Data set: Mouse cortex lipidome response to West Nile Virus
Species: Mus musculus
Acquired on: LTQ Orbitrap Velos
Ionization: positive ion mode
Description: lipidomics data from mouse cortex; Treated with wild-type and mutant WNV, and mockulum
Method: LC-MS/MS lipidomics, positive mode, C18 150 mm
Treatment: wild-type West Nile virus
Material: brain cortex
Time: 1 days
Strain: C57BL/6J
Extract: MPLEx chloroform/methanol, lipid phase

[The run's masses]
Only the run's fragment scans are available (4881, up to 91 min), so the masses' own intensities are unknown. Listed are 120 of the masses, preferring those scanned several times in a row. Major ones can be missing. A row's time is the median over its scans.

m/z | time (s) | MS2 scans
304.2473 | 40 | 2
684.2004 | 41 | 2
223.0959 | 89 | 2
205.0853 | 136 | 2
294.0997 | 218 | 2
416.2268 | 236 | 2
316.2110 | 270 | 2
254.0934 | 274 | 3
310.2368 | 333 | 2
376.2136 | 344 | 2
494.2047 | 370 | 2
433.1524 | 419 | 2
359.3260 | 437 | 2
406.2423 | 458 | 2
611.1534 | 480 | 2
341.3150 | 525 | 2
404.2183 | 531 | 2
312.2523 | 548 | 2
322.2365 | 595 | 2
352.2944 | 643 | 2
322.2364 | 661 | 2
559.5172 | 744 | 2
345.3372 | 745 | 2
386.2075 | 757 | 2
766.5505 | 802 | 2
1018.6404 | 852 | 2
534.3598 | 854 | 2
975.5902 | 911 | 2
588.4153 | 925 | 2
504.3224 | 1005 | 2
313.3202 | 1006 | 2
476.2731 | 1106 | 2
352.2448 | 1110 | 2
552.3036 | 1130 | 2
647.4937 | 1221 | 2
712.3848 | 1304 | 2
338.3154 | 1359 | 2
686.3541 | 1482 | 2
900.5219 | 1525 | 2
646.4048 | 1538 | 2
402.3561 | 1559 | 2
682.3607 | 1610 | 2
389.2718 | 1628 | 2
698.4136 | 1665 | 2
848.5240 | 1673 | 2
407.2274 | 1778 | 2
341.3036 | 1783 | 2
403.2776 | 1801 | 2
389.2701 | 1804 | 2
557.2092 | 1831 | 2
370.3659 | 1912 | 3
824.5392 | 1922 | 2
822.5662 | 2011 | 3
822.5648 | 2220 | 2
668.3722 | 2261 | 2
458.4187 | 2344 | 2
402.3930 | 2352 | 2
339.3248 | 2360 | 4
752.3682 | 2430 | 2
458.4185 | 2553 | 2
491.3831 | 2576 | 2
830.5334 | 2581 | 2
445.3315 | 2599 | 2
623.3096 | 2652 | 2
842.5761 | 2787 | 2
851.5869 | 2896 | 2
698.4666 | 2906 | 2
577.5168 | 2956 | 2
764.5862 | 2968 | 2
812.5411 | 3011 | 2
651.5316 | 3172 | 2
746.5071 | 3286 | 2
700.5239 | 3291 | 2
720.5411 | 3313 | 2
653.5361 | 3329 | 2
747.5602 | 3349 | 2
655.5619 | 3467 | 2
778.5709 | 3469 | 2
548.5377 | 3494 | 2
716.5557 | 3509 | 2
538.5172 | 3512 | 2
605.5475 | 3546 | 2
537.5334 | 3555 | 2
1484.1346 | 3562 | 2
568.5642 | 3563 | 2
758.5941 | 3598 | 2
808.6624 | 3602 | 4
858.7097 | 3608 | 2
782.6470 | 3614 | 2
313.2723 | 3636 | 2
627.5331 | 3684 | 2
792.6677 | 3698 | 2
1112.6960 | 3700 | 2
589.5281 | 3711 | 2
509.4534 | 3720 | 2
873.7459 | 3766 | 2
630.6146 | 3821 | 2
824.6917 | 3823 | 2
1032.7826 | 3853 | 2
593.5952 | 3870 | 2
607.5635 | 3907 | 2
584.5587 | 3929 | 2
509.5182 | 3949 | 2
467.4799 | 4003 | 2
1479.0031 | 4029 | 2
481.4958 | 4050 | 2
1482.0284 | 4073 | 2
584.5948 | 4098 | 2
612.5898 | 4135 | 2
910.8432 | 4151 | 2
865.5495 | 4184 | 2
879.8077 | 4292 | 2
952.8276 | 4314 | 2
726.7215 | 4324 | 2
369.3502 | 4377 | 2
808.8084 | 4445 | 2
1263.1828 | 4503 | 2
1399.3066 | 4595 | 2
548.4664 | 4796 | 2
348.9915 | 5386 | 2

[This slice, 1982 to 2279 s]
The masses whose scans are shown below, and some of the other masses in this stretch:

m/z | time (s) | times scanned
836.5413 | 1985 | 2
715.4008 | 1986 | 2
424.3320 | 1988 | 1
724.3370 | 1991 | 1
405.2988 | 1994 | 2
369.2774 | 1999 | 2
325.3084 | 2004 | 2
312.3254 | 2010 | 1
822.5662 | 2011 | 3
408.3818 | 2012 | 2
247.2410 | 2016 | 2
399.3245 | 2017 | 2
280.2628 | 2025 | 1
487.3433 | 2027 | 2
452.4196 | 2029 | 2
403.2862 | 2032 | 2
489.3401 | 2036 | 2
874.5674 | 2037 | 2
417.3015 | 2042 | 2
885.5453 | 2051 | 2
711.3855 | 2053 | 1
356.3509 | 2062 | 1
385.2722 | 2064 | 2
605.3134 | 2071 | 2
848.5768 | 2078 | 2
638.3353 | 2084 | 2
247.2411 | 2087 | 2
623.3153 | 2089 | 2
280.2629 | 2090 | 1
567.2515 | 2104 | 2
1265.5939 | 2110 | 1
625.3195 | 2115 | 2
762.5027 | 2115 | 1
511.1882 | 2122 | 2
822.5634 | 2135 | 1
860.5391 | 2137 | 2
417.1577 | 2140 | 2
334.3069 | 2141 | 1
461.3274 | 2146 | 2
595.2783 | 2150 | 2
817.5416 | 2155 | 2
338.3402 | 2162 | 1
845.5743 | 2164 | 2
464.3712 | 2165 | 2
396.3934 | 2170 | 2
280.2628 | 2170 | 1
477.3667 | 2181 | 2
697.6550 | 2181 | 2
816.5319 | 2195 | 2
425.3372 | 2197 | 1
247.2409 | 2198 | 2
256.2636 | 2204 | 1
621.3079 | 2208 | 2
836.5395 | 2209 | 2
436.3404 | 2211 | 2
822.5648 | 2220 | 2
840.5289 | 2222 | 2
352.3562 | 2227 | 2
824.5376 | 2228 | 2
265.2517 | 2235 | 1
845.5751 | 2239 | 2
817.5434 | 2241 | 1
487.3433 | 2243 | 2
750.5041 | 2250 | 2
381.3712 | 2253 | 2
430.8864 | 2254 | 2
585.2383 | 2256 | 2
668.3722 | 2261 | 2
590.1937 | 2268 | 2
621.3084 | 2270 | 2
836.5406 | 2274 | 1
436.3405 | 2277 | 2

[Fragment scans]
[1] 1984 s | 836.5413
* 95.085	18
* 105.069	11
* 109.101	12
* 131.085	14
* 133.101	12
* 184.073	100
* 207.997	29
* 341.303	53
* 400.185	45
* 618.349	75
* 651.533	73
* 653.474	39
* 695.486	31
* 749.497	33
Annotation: phosphatidylserine; PS 40:6; C46H78NO10P; [M+H]+. Sum composition; the individual chains are not resolved.
Peaks: 95.085 C7H11+; 105.069 C8H9+; 109.101 C8H13+; 131.085 C10H11+; 133.101 C10H13+; 341.303 C21H41O3+; 653.474 C34H70O9P+

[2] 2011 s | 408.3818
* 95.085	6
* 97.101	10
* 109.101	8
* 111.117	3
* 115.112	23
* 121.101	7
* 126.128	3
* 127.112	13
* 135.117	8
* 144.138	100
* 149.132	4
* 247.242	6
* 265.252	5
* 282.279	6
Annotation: Composition C26H50NO2+; not identified further. Estimated probability 0.92.
Peaks: 95.085 C7H11+; 97.101 C7H13+; 109.101 C8H13+; 115.112 C7H15O+; 121.101 C9H13+; 127.112 C8H15O+; 135.117 C10H15+; 144.138 C8H18NO+; 149.132 C11H17+; 247.242 C18H31+; 265.252 C18H33O+; 282.279 C18H36NO+

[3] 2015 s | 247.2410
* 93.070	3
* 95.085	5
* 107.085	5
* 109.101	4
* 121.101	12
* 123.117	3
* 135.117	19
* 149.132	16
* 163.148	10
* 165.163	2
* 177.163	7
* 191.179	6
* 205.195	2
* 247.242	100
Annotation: Composition C18H31+; not identified further. Estimated probability 1.00.
Peaks: 93.070 C7H9+; 95.085 C7H11+; 107.085 C8H11+; 109.101 C8H13+; 121.101 C9H13+; 123.117 C9H15+; 135.117 C10H15+; 149.132 C11H17+ (C7H14 lost); 163.148 C12H19+ (C6H12 lost); 165.163 C12H21+ (C6H10 lost); 177.163 C13H21+ (C5H10 lost); 191.179 C14H23+ (C4H8 lost); 205.195 C15H25+ (C3H6 lost); 247.242 precursor

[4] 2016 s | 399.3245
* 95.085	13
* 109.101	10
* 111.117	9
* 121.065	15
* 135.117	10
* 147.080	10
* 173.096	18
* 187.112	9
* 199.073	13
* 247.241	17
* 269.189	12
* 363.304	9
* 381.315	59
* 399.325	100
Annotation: Tentative composition C27H43O2+. Estimated probability 0.78. Likely class: Steroids and steroid derivatives.
Peaks: 95.085 C7H11+; 109.101 C8H13+; 111.117 C8H15+; 121.065 C8H9O+; 135.117 C10H15+; 147.080 C10H11O+; 173.096 C12H13O+; 187.112 C13H15O+; 247.241 C18H31+; 269.189 C19H25O+; 363.304 C27H39+ (2 H2O lost); 381.315 C27H41O+ (H2O lost); 399.325 precursor

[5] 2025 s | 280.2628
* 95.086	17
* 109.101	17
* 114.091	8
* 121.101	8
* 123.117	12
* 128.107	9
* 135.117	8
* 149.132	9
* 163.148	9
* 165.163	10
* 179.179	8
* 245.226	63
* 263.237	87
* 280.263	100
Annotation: Composition C18H34NO+; not identified further. Estimated probability 1.00.
Peaks: 95.086 C7H11+; 109.101 C8H13+; 114.091 C6H12NO+; 121.101 C9H13+; 123.117 C9H15+; 128.107 C7H14NO+; 135.117 C10H15+; 149.132 C11H17+; 163.148 C12H19+; 165.163 C12H21+; 179.179 C13H23+; 245.226 C18H29+ (H2O + NH3 lost); 263.237 C18H31O+ (NH3 lost); 280.263 precursor

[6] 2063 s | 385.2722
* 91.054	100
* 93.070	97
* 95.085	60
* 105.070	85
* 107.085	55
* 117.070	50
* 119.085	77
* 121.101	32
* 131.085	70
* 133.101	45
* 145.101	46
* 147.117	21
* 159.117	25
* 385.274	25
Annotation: Composition C25H37O3+; not identified further. Estimated probability 1.00.
Peaks: 91.054 C7H7+; 93.070 C7H9+; 95.085 C7H11+; 105.070 C8H9+; 107.085 C8H11+; 117.070 C9H9+; 119.085 C9H11+; 121.101 C9H13+; 131.085 C10H11+; 133.101 C10H13+; 145.101 C11H13+; 147.117 C11H15+; 159.117 C12H15+; 385.274 precursor

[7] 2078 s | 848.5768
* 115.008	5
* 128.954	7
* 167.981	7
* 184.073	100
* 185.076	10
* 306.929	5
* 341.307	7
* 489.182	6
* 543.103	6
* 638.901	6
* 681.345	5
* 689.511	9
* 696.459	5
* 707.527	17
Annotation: [M+H]+ of PC 40:7;O, C48H82NO9P. Estimated probability 0.94.
Peaks: 184.073 C5H15NO4P+; 696.459 C38H67NO8P+; 707.527 C45H71O6+

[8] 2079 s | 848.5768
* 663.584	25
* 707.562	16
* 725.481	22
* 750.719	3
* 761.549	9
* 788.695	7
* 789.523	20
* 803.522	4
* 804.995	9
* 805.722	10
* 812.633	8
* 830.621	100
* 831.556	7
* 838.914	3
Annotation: Composition C48H83NO9P+; not identified further. This scan alone may not settle the call.

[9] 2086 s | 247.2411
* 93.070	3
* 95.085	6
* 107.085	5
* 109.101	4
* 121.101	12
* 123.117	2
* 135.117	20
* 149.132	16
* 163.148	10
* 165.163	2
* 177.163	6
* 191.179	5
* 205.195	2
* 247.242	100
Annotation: Composition C18H31+; not identified further. Estimated probability 1.00.
Peaks: 93.070 C7H9+; 95.085 C7H11+; 107.085 C8H11+; 109.101 C8H13+; 121.101 C9H13+; 123.117 C9H15+; 135.117 C10H15+; 149.132 C11H17+ (C7H14 lost); 163.148 C12H19+ (C6H12 lost); 165.163 C12H21+ (C6H10 lost); 177.163 C13H21+ (C5H10 lost); 191.179 C14H23+ (C4H8 lost); 205.195 C15H25+ (C3H6 lost); 247.242 precursor

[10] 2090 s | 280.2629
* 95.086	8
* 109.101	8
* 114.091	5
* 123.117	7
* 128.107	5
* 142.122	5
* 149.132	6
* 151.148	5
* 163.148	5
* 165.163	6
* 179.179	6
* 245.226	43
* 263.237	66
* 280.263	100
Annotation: Composition C18H34NO+; not identified further. Estimated probability 1.00.
Peaks: 95.086 C7H11+; 109.101 C8H13+; 114.091 C6H12NO+; 123.117 C9H15+; 128.107 C7H14NO+; 142.122 C8H16NO+; 149.132 C11H17+; 151.148 C11H19+; 163.148 C12H19+; 165.163 C12H21+; 179.179 C13H23+; 245.226 C18H29+ (H2O + NH3 lost); 263.237 C18H31O+ (NH3 lost); 280.263 precursor

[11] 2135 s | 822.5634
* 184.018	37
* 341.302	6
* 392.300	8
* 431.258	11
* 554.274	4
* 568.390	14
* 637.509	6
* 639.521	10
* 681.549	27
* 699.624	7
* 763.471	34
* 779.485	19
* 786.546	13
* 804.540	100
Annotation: Mass differences fit 2 H2O to 786.546, C2H8NO4P to 681.549.

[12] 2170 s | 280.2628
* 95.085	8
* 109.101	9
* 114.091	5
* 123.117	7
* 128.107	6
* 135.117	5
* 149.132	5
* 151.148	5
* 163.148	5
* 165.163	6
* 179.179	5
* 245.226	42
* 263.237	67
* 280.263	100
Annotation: Composition C18H34NO+; not identified further. Estimated probability 1.00.
Peaks: 95.085 C7H11+; 109.101 C8H13+; 114.091 C6H12NO+; 123.117 C9H15+; 128.107 C7H14NO+; 135.117 C10H15+; 149.132 C11H17+; 151.148 C11H19+; 163.148 C12H19+; 165.163 C12H21+; 179.179 C13H23+; 245.226 C18H29+ (H2O + NH3 lost); 263.237 C18H31O+ (NH3 lost); 280.263 precursor

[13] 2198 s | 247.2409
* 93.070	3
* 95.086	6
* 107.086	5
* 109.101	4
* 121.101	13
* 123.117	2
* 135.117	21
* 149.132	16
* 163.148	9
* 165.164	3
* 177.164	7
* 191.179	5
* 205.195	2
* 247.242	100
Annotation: Composition C18H31+; not identified further. Estimated probability 1.00.
Peaks: 93.070 C7H9+; 95.086 C7H11+; 107.086 C8H11+; 109.101 C8H13+; 121.101 C9H13+; 123.117 C9H15+; 135.117 C10H15+; 149.132 C11H17+ (C7H14 lost); 163.148 C12H19+ (C6H12 lost); 165.164 C12H21+ (C6H10 lost); 177.164 C13H21+ (C5H10 lost); 191.179 C14H23+ (C4H8 lost); 205.195 C15H25+ (C3H6 lost); 247.242 precursor

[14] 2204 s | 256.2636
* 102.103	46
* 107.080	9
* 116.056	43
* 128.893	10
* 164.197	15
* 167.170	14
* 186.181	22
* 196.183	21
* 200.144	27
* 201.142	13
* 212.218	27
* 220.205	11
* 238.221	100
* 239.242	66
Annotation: Tentative composition C16H34NO+. This scan alone may not settle the call.

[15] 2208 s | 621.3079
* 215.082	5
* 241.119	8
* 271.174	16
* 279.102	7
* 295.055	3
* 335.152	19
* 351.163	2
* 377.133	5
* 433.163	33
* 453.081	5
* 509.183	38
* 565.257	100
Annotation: Composition C33H51O7P2+; not identified further. This scan alone may not settle the call.

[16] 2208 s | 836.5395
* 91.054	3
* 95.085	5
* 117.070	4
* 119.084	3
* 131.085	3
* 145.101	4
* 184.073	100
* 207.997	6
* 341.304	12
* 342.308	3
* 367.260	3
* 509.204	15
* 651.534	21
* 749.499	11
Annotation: C46H79NO10P+; most likely C46H78NO10P as [M+H]+. No structure assigned. Estimated probability 0.96. Likely class: Glycerophospholipids.
Peaks: 95.085 C7H11+; 145.101 C11H13+; 184.073 C5H15NO4P+; 341.304 C21H41O3+

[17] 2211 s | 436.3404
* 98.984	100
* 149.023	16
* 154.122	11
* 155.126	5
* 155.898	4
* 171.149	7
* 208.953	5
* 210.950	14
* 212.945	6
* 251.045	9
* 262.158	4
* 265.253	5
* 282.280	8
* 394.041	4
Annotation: Tentative composition C26H46NO4+. This scan alone may not settle the call. Much of the strong signal is not assigned to this ion.

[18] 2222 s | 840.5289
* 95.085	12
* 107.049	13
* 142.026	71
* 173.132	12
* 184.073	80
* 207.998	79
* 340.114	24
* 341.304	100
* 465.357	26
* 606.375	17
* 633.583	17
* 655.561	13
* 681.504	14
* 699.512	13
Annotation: Mass differences fit C2H8NO4P to 699.512. Fragments with one fitting formula: 173.132 C13H17+, 107.049 C7H7O+, 95.085 C7H11+.

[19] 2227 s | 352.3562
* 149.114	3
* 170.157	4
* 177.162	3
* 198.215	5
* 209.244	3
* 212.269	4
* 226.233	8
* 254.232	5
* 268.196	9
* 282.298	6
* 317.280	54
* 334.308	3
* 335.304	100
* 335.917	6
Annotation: Composition C23H46NO+; not identified further. This scan alone may not settle the call. Much of the strong signal is not assigned to this ion.

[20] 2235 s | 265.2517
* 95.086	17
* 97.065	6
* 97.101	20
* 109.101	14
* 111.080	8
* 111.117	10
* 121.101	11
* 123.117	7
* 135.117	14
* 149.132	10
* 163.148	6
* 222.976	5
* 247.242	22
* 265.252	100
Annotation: Composition C18H33O+; not identified further. Estimated probability 1.00. Likely class: Fatty Acyls.
Peaks: 95.086 C7H11+; 97.065 C6H9O+; 97.101 C7H13+; 109.101 C8H13+; 111.080 C7H11O+; 111.117 C8H15+; 121.101 C9H13+; 123.117 C9H15+; 135.117 C10H15+; 149.132 C11H17+; 163.148 C12H19+; 247.242 C18H31+ (H2O lost); 265.252 precursor

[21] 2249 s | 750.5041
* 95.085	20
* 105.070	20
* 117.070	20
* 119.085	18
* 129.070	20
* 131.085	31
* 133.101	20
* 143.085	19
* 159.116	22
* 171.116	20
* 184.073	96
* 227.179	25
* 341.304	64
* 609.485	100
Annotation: Composition C42H73NO8P+; not identified further. Estimated probability 1.00. Likely class: Glycerophospholipids.
Peaks: 95.085 C7H11+; 105.070 C8H9+; 117.070 C9H9+; 119.085 C9H11+; 129.070 C10H9+; 131.085 C10H11+; 133.101 C10H13+; 143.085 C11H11+; 159.116 C12H15+; 171.116 C13H15+; 184.073 C5H15NO4P+; 227.179 C17H23+; 341.304 C21H41O3+

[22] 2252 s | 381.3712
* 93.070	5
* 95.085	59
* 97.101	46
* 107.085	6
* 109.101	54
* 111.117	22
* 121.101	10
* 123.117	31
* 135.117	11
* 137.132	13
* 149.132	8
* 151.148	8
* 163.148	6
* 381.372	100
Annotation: C25H49O2+; most likely C25H48O2 as [M+H]+. No structure assigned. Estimated probability 0.83.
Peaks: 93.070 C7H9+; 95.085 C7H11+; 97.101 C7H13+; 107.085 C8H11+; 109.101 C8H13+; 111.117 C8H15+; 121.101 C9H13+; 123.117 C9H15+; 135.117 C10H15+; 137.132 C10H17+; 149.132 C11H17+; 151.148 C11H19+; 163.148 C12H19+; 381.372 precursor

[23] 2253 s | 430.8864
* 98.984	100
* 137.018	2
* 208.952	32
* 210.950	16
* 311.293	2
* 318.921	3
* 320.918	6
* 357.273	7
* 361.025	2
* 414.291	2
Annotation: Likely inorganic or metal-containing ion. Estimated probability 0.80.

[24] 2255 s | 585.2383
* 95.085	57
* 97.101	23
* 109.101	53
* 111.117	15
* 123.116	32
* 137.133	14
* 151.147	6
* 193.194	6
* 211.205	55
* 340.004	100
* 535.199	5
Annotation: Tentative formulas, best first: C25H37N4O12+ 0.15. Fragments with one fitting formula: 137.133 C10H17+, 123.116 C9H15+, 111.117 C8H15+, 109.101 C8H13+, 97.101 C7H13+, 95.085 C7H11+.

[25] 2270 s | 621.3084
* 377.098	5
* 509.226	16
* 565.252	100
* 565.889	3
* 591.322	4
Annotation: Composition C33H51O7P2+; not identified further. This scan alone may not settle the call.

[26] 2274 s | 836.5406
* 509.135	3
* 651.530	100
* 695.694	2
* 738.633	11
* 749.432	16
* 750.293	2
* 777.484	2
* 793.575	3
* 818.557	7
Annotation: [M+H]+ of PS 40:6, C46H78NO10P (rule-based lipid annotation). Only the total of carbons and double bonds is known.

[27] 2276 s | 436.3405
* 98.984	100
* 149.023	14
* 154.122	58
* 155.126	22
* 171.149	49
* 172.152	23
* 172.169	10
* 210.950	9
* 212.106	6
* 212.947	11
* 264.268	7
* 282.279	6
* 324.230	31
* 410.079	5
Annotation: Tentative composition C26H46NO4+. This scan alone may not settle the call.

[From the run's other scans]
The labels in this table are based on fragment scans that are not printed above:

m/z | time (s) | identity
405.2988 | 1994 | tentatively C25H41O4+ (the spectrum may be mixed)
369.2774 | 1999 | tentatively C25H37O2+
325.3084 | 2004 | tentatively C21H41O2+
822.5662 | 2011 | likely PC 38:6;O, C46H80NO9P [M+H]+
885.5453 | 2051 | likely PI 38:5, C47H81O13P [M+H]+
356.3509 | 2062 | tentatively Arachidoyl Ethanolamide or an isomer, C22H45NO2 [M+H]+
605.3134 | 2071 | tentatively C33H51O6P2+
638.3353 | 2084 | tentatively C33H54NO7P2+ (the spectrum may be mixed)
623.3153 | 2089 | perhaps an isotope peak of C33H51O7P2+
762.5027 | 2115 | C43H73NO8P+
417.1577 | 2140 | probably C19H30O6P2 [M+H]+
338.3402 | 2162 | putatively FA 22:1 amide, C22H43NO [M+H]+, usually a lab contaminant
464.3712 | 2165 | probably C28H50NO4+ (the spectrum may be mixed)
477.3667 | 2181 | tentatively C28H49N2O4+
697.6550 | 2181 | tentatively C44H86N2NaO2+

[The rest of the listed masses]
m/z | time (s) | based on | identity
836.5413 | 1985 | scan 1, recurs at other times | PS 40:6, C46H78NO10P [M+H]+ (perhaps background, or a peak's tail)
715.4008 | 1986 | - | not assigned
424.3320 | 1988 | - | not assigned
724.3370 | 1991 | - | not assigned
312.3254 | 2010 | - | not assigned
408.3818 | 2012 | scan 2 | C26H50NO2+
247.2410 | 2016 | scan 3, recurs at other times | C18H31+ (perhaps background, or a peak's tail)
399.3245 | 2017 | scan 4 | tentatively C27H43O2+
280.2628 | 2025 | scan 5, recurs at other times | C18H34NO+ (perhaps background, or a peak's tail)
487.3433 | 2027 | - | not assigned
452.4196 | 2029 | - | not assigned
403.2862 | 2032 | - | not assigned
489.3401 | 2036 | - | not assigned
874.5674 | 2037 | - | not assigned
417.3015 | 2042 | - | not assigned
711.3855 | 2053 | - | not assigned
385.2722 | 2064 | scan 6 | C25H37O3+
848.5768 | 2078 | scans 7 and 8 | PC 40:7;O, C48H82NO9P [M+H]+
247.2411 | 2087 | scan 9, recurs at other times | C18H31+ (perhaps background, or a peak's tail)
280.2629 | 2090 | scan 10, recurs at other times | C18H34NO+ (perhaps background, or a peak's tail)
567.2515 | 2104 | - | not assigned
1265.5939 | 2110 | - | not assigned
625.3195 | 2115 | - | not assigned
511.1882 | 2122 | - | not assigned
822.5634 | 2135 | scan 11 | not assigned
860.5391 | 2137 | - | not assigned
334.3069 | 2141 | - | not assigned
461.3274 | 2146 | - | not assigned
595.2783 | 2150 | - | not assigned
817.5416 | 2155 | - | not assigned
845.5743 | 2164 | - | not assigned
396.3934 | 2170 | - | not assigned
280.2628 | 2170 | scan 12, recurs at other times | C18H34NO+ (perhaps background, or a peak's tail)
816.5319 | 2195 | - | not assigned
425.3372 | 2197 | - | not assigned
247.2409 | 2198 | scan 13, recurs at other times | C18H31+ (perhaps background, or a peak's tail)
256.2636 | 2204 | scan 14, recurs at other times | tentatively C16H34NO+ (perhaps background, or a peak's tail)
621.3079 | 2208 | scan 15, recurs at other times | probably C33H51O7P2+ (perhaps background, or a peak's tail)
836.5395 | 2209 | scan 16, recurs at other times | probably C46H78NO10P [M+H]+ (perhaps background, or a peak's tail)
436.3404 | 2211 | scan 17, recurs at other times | tentatively C26H46NO4+ (the spectrum may be mixed) (perhaps background, or a peak's tail)
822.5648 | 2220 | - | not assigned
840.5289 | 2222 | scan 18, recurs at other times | not assigned (perhaps background, or a peak's tail)
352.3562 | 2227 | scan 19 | probably C23H46NO+ (the spectrum may be mixed)
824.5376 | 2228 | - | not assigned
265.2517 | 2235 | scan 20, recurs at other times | C18H33O+ (perhaps background, or a peak's tail)
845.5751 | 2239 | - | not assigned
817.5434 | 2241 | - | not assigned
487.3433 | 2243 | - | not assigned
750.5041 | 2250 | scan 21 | C42H73NO8P+
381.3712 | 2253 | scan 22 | probably C25H48O2 [M+H]+
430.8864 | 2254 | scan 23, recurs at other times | probably an inorganic or metal-containing ion (perhaps background, or a peak's tail)
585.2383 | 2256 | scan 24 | not assigned
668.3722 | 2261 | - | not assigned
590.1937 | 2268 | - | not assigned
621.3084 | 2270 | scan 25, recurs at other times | probably C33H51O7P2+ (perhaps background, or a peak's tail)
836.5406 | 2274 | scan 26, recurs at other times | PS 40:6, C46H78NO10P [M+H]+ (perhaps background, or a peak's tail)
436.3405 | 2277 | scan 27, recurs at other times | tentatively C26H46NO4+ (perhaps background, or a peak's tail)